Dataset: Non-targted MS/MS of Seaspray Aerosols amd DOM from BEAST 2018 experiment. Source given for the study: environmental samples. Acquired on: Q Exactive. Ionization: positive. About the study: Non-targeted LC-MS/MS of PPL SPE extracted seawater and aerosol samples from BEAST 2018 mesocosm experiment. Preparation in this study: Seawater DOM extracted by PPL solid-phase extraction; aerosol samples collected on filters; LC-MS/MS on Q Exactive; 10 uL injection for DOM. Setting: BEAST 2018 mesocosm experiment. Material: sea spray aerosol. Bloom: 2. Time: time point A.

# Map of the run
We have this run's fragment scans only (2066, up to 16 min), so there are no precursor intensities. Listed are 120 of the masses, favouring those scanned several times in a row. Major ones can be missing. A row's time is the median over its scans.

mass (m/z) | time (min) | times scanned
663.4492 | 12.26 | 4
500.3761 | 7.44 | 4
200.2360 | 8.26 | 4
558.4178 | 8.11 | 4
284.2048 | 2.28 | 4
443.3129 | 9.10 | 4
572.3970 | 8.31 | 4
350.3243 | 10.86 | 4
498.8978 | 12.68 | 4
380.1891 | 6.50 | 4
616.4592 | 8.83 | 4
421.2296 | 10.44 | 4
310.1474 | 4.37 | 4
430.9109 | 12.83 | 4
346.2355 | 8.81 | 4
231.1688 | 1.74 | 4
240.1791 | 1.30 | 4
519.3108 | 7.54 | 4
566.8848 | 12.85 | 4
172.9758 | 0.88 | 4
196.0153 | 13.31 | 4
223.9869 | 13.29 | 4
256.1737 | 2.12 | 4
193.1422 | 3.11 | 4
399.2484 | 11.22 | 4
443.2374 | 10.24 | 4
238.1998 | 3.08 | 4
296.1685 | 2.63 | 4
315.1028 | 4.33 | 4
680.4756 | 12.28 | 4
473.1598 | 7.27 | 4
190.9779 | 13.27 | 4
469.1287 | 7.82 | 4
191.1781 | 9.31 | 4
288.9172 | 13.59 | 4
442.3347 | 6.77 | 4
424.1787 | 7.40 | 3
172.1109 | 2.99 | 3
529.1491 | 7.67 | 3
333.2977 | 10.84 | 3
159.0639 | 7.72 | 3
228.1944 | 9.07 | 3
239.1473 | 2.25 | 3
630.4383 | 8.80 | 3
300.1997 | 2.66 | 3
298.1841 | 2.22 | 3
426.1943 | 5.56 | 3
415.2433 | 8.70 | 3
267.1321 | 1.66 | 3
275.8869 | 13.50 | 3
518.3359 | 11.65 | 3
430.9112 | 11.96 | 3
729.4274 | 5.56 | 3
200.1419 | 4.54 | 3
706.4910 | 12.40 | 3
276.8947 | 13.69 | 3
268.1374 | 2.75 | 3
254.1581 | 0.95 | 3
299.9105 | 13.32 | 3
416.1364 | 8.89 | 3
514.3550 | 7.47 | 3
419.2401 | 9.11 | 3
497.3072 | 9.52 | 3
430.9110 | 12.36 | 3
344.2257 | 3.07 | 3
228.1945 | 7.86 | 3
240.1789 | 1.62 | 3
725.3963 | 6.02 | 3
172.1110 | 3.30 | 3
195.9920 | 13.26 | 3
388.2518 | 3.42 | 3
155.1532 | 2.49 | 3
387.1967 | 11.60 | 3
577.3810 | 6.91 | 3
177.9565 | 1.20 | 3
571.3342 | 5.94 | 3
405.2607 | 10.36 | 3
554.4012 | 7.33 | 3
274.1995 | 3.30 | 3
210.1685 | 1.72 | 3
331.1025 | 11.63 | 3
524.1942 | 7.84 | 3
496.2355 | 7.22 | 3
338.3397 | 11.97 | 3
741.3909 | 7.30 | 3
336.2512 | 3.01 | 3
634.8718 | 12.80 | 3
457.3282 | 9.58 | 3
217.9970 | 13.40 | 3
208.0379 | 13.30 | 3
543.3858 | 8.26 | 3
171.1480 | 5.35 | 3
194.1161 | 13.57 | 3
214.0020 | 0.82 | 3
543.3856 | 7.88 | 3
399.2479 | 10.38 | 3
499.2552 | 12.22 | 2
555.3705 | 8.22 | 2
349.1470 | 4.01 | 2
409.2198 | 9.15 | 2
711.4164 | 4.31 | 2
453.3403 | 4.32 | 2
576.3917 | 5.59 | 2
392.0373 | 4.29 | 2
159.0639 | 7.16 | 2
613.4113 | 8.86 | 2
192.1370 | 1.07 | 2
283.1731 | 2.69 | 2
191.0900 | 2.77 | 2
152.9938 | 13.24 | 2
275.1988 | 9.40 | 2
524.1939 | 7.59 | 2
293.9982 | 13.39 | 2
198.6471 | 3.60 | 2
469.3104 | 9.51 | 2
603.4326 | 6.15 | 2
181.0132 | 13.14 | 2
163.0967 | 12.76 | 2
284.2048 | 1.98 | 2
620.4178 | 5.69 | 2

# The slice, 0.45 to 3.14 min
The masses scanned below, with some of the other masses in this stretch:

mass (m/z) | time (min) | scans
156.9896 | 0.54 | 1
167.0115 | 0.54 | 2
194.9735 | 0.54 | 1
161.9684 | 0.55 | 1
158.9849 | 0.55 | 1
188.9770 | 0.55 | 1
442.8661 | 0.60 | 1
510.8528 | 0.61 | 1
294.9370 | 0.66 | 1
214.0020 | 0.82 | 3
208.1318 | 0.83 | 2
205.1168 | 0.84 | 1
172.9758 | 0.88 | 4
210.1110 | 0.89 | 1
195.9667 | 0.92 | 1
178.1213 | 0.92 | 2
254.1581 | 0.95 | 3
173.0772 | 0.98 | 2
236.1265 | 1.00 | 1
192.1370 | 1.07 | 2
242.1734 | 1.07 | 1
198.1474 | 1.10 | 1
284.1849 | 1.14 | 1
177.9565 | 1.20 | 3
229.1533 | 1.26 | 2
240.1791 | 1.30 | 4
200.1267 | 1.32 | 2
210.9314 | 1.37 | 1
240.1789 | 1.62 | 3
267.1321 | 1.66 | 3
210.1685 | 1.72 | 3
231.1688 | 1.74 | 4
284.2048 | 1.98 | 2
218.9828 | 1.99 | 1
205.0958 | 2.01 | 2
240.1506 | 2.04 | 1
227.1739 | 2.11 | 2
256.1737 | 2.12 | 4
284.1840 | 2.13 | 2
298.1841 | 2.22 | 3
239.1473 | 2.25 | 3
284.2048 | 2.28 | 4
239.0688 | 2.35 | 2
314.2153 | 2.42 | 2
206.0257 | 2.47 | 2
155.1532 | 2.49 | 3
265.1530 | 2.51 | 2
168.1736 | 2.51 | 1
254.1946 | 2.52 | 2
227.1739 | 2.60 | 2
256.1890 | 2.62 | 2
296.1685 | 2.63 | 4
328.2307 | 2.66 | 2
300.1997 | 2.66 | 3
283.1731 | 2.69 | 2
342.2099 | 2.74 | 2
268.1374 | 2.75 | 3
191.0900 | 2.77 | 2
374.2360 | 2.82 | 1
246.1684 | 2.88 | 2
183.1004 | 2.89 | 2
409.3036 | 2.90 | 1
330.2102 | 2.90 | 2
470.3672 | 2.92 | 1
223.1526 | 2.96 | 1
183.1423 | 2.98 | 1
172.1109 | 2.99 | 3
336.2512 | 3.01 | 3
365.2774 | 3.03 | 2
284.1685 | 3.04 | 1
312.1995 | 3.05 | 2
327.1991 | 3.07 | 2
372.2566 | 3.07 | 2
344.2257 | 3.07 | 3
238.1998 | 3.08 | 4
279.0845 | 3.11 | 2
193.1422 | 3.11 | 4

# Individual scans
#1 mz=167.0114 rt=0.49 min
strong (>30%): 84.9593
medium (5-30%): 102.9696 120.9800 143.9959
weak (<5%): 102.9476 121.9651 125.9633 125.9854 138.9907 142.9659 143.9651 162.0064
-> Likely inorganic or metal-containing ion. (p = 0.80)

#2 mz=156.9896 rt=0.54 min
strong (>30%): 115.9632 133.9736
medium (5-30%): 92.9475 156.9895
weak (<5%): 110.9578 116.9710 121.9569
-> Likely inorganic or metal-containing ion. (p = 0.80)

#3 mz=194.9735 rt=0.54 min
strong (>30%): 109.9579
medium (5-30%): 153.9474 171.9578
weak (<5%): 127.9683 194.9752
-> Likely inorganic or metal-containing ion. (p = 0.80)

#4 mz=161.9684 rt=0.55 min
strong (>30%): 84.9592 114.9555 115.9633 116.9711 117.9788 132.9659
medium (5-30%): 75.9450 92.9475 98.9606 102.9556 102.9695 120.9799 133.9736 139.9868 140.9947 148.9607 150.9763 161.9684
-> Likely inorganic or metal-containing ion. (p = 0.80)

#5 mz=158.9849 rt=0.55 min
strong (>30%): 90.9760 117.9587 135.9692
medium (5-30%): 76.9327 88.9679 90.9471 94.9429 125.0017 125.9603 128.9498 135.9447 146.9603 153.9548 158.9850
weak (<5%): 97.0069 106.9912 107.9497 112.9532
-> Likely inorganic or metal-containing ion. (p = 0.80)

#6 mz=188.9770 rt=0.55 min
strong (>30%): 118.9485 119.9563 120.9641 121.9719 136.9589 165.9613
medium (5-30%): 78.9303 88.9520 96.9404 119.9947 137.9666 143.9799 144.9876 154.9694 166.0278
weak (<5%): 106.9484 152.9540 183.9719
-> Likely inorganic or metal-containing ion. (p = 0.80)

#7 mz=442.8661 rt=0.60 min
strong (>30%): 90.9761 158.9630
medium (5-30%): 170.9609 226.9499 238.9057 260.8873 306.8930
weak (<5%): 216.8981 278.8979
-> Likely inorganic or metal-containing ion. (p = 0.80)

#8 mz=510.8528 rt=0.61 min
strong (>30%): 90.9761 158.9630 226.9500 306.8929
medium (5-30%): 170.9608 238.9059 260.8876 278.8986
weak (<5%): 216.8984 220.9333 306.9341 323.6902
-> Likely inorganic or metal-containing ion. (p = 0.80)

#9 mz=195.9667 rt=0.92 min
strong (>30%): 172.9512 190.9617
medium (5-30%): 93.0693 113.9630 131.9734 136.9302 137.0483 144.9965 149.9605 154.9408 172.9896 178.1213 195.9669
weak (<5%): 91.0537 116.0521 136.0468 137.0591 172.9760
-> Likely inorganic or metal-containing ion. This scan alone may not settle the call. (p = 0.78)

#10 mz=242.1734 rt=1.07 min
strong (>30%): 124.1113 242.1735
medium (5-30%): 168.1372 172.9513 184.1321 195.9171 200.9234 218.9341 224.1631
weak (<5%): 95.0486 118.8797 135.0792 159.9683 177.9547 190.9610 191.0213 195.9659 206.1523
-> Precursor loses H2O to 224.1631. By mass alone: 168.1372 C10H18NO+, 124.1113 C8H14N+, 95.0486 C6H7O+. Formula: undetermined. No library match.

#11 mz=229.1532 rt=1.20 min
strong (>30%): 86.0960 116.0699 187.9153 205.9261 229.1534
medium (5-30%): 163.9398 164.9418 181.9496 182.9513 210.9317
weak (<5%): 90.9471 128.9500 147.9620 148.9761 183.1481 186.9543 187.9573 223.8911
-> Best ion formula, uncertain: C11H21N2O3+. The call may need more than this one scan. (p = 0.77).
Candidates for C11H20N2O3 [M+H]+, with the chance of each: Leucylproline, CC(C)CC(N)C(=O)N1CCCC1C(=O)O: 0.25; H-Ile-Pro-OH, CCC(C)C(N)C(=O)N1CCCC1C(=O)O: 0.11; none of these: 0.64
Assigned peaks: 229.1534 C11H21N2O3+ precursor; 116.0699 C5H10NO2+; 86.0960 C5H12N+

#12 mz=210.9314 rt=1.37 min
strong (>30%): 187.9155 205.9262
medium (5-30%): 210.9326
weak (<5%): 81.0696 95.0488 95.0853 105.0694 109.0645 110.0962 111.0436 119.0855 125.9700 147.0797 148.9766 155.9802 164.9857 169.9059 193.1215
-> Likely inorganic or metal-containing ion. (p = 0.80)

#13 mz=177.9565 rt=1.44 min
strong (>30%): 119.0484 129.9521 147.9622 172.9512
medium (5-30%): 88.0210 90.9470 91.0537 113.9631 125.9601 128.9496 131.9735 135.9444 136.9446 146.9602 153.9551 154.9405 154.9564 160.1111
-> Likely inorganic or metal-containing ion. (p = 0.80)

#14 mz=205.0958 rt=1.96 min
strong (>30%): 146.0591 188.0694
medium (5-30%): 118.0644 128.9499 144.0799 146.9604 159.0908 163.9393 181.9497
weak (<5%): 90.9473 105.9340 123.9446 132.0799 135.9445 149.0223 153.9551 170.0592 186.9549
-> Likely Tryptophan, NC(Cc1c[nH]c2ccccc12)C(=O)O (C11H12N2O2, [M+H]+). (p = 0.84).
Candidates for C11H12N2O2 [M+H]+, with the chance of each: Tryptophan, NC(Cc1c[nH]c2ccccc12)C(=O)O: 0.84; none of these: 0.16
Assigned peaks: 188.0694 C11H10NO2+ (loss of NH3); 159.0908 C10H11N2+ tryptophan immonium; 146.0591 C9H8NO+ (loss of C2H5NO); 144.0799 C10H10N+ (loss of CH3NO2); 118.0644 C8H8N+ from *c1c[nH]c2ccccc12

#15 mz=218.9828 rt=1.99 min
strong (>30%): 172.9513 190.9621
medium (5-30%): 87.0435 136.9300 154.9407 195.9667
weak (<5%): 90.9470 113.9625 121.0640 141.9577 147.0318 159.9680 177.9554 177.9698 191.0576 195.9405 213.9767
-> Likely inorganic or metal-containing ion. (p = 0.80)

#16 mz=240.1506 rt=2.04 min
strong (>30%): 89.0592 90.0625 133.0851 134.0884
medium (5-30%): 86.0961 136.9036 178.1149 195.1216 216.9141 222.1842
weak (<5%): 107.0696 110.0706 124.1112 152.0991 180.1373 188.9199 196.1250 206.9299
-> Likely pentaethylene glycol, OCCOCCOCCOCCOCCO (C10H22O6, [M+H]+). (p = 0.83) Likely class: Organooxygen compounds. The selected precursor is its M+1 isotope peak.

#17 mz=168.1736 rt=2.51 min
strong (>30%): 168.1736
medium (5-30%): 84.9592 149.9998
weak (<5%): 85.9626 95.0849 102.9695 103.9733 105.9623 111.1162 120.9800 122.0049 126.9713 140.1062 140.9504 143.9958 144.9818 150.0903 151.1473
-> Best ion formula, uncertain: C11H22N+. The call may need more than this one scan.

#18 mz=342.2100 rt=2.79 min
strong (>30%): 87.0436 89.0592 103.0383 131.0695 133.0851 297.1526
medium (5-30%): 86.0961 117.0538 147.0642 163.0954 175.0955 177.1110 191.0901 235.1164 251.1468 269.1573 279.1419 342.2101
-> The ion is C14H32NO8+. (p = 0.98).
Assigned peaks: 342.2101 C14H32NO8+ precursor; 297.1526 C12H25O8+ (loss of C2H7N); 279.1419 C12H23O7+; 269.1573 C11H25O7+ (loss of C3H7NO); 251.1468 C11H23O6+ (loss of C3H9NO2); 177.1110 C8H17O4+; 175.0955 C8H15O4+; 163.0954 C7H15O4+; 147.0642 C6H11O4+; 133.0851 C6H13O3+; 131.0695 C6H11O3+; 117.0538 C5H9O3+; 103.0383 C4H7O3+; 89.0592 C4H9O2+; 87.0436 C4H7O2+

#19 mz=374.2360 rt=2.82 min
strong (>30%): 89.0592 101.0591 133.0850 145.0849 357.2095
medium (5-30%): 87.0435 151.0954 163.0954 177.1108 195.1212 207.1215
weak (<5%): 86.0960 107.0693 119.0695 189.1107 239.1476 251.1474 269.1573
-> Tentatively 1,3-bis[2-[2-(2-hydroxyethoxy)ethoxy]ethoxy]propan-2-ol, OCCOCCOCCOCC(O)COCCOCCOCCO or a related isomer (C15H32O9, [M+NH4]+). (p = 0.50). Likely class: Glycerolipids.
Candidates for C15H32O9 [M+NH4]+, with the chance of each: 1,3-bis[2-[2-(2-hydroxyethoxy)ethoxy]ethoxy]propan-2-ol, OCCOCCOCCOCC(O)COCCOCCOCCO: 0.32; OCCOCCOCC(COCCOCCO)OCCOCCO: 0.07; OCCOCCOCCOCCOCCOCCOCC(O)CO: 0.04; none of these: 0.57
Assigned peaks: 357.2095 C15H33O9+ (loss of NH3); 195.1212 C8H19O5+; 189.1107 C9H17O4+; 177.1108 C8H17O4+; 163.0954 C7H15O4+; 151.0954 C6H15O4+; 145.0849 C7H13O3+; 133.0850 C6H13O3+; 107.0693 C4H11O3+; 101.0591 C5H9O2+; 89.0592 C4H9O2+; 87.0435 C4H7O2+

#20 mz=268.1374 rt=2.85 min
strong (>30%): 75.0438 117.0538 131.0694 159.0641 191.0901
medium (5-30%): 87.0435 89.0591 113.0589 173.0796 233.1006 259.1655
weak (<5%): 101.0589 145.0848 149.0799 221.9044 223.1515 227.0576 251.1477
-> Likely formula C10H18O7 ([M+NH4]+, ion C10H22NO7+). (p = 0.98).
Candidates for C10H18O7 [M+NH4]+, with the chance of each: CC(=O)OCC(CO)OC(CO)COC(C)=O: 0.16; [2-acetyloxy-3-(2,3-dihydroxypropoxy)propyl] acetate, CC(=O)OCC(COCC(O)CO)OC(C)=O: 0.09; [3-(3-acetyloxy-2-hydroxypropoxy)-2-hydroxypropyl] acetate, CC(=O)OCC(O)COCC(O)COC(C)=O: 0.05; CC(=O)OCC(COC(CO)CO)OC(C)=O (in silico): 0.04; [3-(2-acetyloxy-3-hydroxypropoxy)-2-hydroxypropyl] acetate, CC(=O)OCC(O)COCC(CO)OC(C)=O: 0.04; none of these: 0.62
Assigned peaks: 233.1006 C10H17O6+ (loss of H2O + NH3); 191.0901 C8H15O5+ (loss of C2H7NO2); 173.0796 C8H13O4+; 159.0641 C7H11O4+; 149.0799 C6H13O4+; 131.0694 C6H11O3+; 117.0538 C5H9O3+; 113.0589 C6H9O2+; 89.0591 C4H9O2+; 87.0435 C4H7O2+; 75.0438 C3H7O2+

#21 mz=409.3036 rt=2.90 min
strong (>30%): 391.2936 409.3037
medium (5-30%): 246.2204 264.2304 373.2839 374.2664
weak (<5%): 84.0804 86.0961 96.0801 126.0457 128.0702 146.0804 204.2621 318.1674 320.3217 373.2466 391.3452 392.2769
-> The ion is C23H41N2O4+. (p = 0.94).
Assigned peaks: 409.3037 C23H41N2O4+ precursor; 391.2936 C23H39N2O3+ (loss of H2O); 374.2664 C23H36NO3+ (loss of H2O + NH3); 264.2304 C17H30NO+; 246.2204 C17H28N+; 86.0961 C5H12N+

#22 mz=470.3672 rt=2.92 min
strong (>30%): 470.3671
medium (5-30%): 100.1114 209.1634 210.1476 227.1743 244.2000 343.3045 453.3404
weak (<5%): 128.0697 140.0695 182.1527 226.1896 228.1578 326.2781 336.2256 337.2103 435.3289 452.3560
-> Likely formula C24H47N5O4 ([M+H]+, ion C24H48N5O4+). (p = 0.99).
Assigned peaks: 470.3671 C24H48N5O4+ precursor; 453.3404 C24H45N4O4+ (loss of NH3); 452.3560 C24H46N5O3+ (loss of H2O); 435.3289 C24H43N4O3+ (loss of H2O + NH3); 343.3045 C18H39N4O2+; 326.2781 C18H36N3O2+; 244.2000 C12H26N3O2+; 228.1578 C12H22NO3+; 227.1743 C12H23N2O2+; 226.1896 C12H24N3O+; 210.1476 C12H20NO2+; 209.1634 C12H21N2O+; 182.1527 C11H20NO+; 140.0695 C7H10NO2+; 128.0697 C6H10NO2+; 100.1114 C6H14N+

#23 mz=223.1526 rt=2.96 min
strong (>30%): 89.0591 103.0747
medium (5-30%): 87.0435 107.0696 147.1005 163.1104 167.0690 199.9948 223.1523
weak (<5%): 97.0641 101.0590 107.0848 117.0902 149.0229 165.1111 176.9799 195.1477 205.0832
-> Likely formula C10H22O5 ([M+H]+, ion C10H23O5+). (p = 0.95).
Candidates for C10H22O5 [M+H]+, with the chance of each: CC(O)COC(C)COCCOCCO (in silico): 0.16; 2-[2-[2-(2-hydroxyethoxy)ethoxy]propoxy]propan-1-ol, CC(CO)OCC(C)OCCOCCO: 0.08; CC(CO)OC(C)COCCOCCO (in silico): 0.03; none of these: 0.73
Assigned peaks: 223.1523 C10H23O5+ precursor; 165.1111 C7H17O4+ (loss of C3H6O); 147.1005 C7H15O3+ (loss of C3H8O2); 107.0696 C4H11O3+; 103.0747 C5H11O2+; 101.0590 C5H9O2+; 89.0591 C4H9O2+; 87.0435 C4H7O2+

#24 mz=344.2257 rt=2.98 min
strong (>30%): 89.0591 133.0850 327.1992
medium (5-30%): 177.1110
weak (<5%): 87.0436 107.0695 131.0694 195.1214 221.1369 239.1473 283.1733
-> [M+NH4]+ of C14H30O8: heptaethylene glycol, OCCOCCOCCOCCOCCOCCOCCO. (p = 0.96). Likely class: Organooxygen compounds.
Candidates for C14H30O8 [M+NH4]+, with the chance of each: heptaethylene glycol, OCCOCCOCCOCCOCCOCCOCCO: 0.96; none of these: 0.04
Assigned peaks: 327.1992 C14H31O8+ (loss of NH3); 177.1110 C8H17O4+ from *CCOCCOCCOCCO; 133.0850 C6H13O3+ from *CCOCCOCCO; 89.0591 C4H9O2+ from *CCOCCO

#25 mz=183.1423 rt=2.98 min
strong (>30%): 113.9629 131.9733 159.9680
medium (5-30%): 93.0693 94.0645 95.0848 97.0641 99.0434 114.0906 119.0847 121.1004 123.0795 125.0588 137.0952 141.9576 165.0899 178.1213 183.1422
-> Formula: undetermined. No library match.

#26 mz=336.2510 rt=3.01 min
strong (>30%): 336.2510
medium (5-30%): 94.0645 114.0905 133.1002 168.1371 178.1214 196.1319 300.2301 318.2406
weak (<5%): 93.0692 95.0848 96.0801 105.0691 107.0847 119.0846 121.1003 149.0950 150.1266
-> The ion is C20H34NO3+. (p = 1.00).
Assigned peaks: 336.2510 C20H34NO3+ precursor; 318.2406 C20H32NO2+ (loss of H2O); 300.2301 C20H30NO+ (loss of 2 H2O); 196.1319 C11H18NO2+; 178.1214 C11H16NO+; 168.1371 C10H18NO+; 150.1266 C10H16N+; 149.0950 C10H13O+; 133.1002 C10H13+; 121.1003 C9H13+; 119.0846 C9H11+; 114.0905 C6H12NO+; 107.0847 C8H11+; 105.0691 C8H9+; 96.0801 C6H10N+; 95.0848 C7H11+; 94.0645 C6H8N+; 93.0692 C7H9+

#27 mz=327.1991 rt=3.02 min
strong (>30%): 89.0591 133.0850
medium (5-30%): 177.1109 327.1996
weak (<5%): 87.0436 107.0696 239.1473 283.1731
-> Comes out with scan 24, and the two masses fit one molecule, C14H30O8, as [M+NH4]+ there and [M+H]+ here. So this ion is probably C14H31O8+.
Assigned peaks: 327.1996 C14H31O8+ precursor; 177.1109 C8H17O4+; 133.0850 C6H13O3+; 89.0591 C4H9O2+

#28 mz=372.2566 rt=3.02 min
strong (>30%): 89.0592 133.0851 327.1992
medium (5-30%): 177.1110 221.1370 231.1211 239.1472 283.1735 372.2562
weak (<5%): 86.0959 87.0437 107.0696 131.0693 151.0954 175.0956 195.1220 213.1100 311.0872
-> Likely formula C16H34O8 ([M+NH4]+, ion C16H38NO8+). (p = 0.95).
Candidates for C16H34O8 [M+NH4]+, with the chance of each: CCOCCOCCOCCOCCOCCOCCOCCO: 0.20; none of these: 0.80
Assigned peaks: 372.2562 C16H38NO8+ precursor; 327.1992 C14H31O8+ (loss of C2H7N); 283.1735 C12H27O7+ (loss of C4H11NO); 239.1472 C10H23O6+; 177.1110 C8H17O4+; 133.0851 C6H13O3+; 89.0592 C4H9O2+

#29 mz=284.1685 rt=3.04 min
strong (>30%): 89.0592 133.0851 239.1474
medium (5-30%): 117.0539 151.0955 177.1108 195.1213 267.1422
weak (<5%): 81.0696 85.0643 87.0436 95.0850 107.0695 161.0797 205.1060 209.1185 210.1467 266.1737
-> Likely formula C11H22O7 ([M+NH4]+, ion C11H26NO7+). (p = 0.99).
Candidates for C11H22O7 [M+NH4]+, with the chance of each: O=COCCOCCOCCOCCOCCO (in silico): 0.21; none of these: 0.79
Assigned peaks: 267.1422 C11H23O7+ (loss of NH3); 239.1474 C10H23O6+ (loss of CH3NO); 195.1213 C8H19O5+ (loss of C3H7NO2); 177.1108 C8H17O4+; 151.0955 C6H15O4+; 133.0851 C6H13O3+; 117.0539 C5H9O3+; 89.0592 C4H9O2+

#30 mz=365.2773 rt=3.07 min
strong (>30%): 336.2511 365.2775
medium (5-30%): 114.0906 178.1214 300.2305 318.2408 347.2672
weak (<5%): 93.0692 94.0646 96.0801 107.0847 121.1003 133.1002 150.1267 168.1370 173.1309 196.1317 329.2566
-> Likely formula C21H36N2O3 ([M+H]+, ion C21H37N2O3+). (p = 0.88).
Assigned peaks: 365.2775 C21H37N2O3+ precursor; 347.2672 C21H35N2O2+ (loss of H2O); 336.2511 C20H34NO3+ (loss of CH3N); 329.2566 C21H33N2O+ (loss of 2 H2O); 318.2408 C20H32NO2+ (loss of CH5NO); 300.2305 C20H30NO+; 196.1317 C11H18NO2+; 178.1214 C11H16NO+; 173.1309 C13H17+; 168.1370 C10H18NO+; 150.1267 C10H16N+; 133.1002 C10H13+; 121.1003 C9H13+; 114.0906 C6H12NO+; 107.0847 C8H11+; 96.0801 C6H10N+; 93.0692 C7H9+

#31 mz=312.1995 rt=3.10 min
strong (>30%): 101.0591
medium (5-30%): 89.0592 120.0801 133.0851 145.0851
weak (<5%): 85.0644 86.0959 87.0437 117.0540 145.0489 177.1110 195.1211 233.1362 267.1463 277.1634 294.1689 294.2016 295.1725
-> Likely formula C13H26O7 ([M+NH4]+, ion C13H30NO7+). (p = 0.98).
Candidates for C13H26O7 [M+NH4]+, with the chance of each: CC(=O)COCCOCCOCCOCCOCCO: 0.10; OCCOCCOCCOCCOCCOCC1CO1: 0.09; O=CCCOCCOCCOCCOCCOCCO (in silico): 0.07; CCOC(=O)CCOCCOCCOCCOCCO: 0.06; none of these: 0.68
Assigned peaks: 145.0851 C7H13O3+; 133.0851 C6H13O3+; 101.0591 C5H9O2+; 89.0592 C4H9O2+

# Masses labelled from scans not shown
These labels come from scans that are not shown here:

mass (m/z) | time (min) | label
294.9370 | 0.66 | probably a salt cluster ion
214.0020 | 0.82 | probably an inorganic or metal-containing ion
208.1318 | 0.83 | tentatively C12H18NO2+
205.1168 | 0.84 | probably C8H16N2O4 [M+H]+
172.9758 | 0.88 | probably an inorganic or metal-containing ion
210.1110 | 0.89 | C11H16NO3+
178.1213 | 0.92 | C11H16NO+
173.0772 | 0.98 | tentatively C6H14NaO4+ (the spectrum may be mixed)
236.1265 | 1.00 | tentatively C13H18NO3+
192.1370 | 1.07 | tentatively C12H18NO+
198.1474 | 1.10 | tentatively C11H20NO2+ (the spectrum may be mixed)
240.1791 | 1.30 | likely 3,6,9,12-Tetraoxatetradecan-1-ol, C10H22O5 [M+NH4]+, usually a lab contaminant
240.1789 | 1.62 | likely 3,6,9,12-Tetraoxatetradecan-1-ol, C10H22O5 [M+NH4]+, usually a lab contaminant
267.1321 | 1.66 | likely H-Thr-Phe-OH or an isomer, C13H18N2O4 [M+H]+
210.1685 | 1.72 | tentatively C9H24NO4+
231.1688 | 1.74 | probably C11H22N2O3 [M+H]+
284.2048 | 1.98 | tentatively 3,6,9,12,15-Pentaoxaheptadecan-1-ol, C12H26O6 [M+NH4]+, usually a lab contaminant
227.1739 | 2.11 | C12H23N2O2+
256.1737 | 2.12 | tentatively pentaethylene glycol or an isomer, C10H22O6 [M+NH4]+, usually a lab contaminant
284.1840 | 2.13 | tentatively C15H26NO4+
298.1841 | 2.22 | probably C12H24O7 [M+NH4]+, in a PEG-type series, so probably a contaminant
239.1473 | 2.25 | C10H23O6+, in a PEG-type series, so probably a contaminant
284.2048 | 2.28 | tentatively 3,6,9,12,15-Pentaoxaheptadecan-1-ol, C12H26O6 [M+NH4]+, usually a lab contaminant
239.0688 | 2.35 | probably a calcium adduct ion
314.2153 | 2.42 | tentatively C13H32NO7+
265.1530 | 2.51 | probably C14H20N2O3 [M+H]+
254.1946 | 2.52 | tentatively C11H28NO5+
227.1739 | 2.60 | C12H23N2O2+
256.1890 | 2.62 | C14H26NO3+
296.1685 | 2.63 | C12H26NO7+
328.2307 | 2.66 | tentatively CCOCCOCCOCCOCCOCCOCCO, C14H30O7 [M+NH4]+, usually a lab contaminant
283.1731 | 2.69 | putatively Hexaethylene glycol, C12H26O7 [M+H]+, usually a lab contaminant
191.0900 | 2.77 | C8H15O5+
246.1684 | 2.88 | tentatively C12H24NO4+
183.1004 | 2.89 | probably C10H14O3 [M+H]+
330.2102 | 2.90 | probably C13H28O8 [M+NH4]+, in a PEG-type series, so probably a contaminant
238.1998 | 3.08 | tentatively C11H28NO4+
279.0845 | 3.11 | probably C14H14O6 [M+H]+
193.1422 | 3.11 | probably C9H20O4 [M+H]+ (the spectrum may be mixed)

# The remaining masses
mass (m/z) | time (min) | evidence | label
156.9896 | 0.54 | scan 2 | probably an inorganic or metal-containing ion
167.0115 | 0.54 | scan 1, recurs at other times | probably an inorganic or metal-containing ion (perhaps background, or a peak's tail)
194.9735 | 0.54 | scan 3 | probably an inorganic or metal-containing ion
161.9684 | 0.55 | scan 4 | probably an inorganic or metal-containing ion
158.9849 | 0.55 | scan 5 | probably an inorganic or metal-containing ion
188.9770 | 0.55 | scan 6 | probably an inorganic or metal-containing ion
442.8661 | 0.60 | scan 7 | probably an inorganic or metal-containing ion
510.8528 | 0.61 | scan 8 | probably an inorganic or metal-containing ion
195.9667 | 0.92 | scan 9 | probably an inorganic or metal-containing ion
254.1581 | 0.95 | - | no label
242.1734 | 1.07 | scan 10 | no label
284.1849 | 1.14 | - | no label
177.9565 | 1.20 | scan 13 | probably an inorganic or metal-containing ion
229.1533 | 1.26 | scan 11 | tentatively C11H21N2O3+
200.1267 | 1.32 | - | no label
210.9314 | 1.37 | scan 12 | probably an inorganic or metal-containing ion
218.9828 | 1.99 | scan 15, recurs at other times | probably an inorganic or metal-containing ion (perhaps background, or a peak's tail)
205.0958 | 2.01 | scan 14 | likely Tryptophan, C11H12N2O2 [M+H]+
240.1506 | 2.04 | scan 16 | perhaps an isotope peak of C10H23O6+
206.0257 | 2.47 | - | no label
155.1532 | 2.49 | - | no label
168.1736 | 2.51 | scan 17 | tentatively C11H22N+
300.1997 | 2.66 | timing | probably [M+NH4]+ of the molecule that gives 283.1731 (putatively Hexaethylene glycol), usually a lab contaminant
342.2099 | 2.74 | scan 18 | C14H32NO8+, in a PEG-type series, so probably a contaminant
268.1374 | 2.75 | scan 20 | probably C10H18O7 [M+NH4]+
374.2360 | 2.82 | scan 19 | tentatively 1,3-bis[2-[2-(2-hydroxyethoxy)ethoxy]ethoxy]propan-2-ol or an isomer, C15H32O9 [M+NH4]+, usually a lab contaminant
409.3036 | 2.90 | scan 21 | C23H41N2O4+
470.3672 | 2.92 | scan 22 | probably C24H47N5O4 [M+H]+
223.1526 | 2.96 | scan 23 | probably C10H22O5 [M+H]+
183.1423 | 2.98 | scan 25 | no label
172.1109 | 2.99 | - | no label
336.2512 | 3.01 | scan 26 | C20H34NO3+
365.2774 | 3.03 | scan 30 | probably C21H36N2O3 [M+H]+
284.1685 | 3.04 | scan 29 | probably C11H22O7 [M+NH4]+, in a PEG-type series, so probably a contaminant
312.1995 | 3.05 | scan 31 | probably C13H26O7 [M+NH4]+
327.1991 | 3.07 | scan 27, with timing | probably [M+H]+ of the molecule that gives 344.2257 (heptaethylene glycol), usually a lab contaminant
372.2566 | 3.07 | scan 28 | probably C16H34O8 [M+NH4]+, in a PEG-type series, so probably a contaminant
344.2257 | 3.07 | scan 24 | heptaethylene glycol, C14H30O8 [M+NH4]+, usually a lab contaminant

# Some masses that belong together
- At 2.69 min, 2 masses probably come from one molecule, putatively Hexaethylene glycol (C12H26O7), usually a lab contaminant: 283.1731 [M+H]+ and 300.1997 [M+NH4]+.
- At 3.07 min, 2 masses probably come from one molecule, heptaethylene glycol (C14H30O8), usually a lab contaminant: 344.2257 [M+NH4]+ and 327.1991 [M+H]+.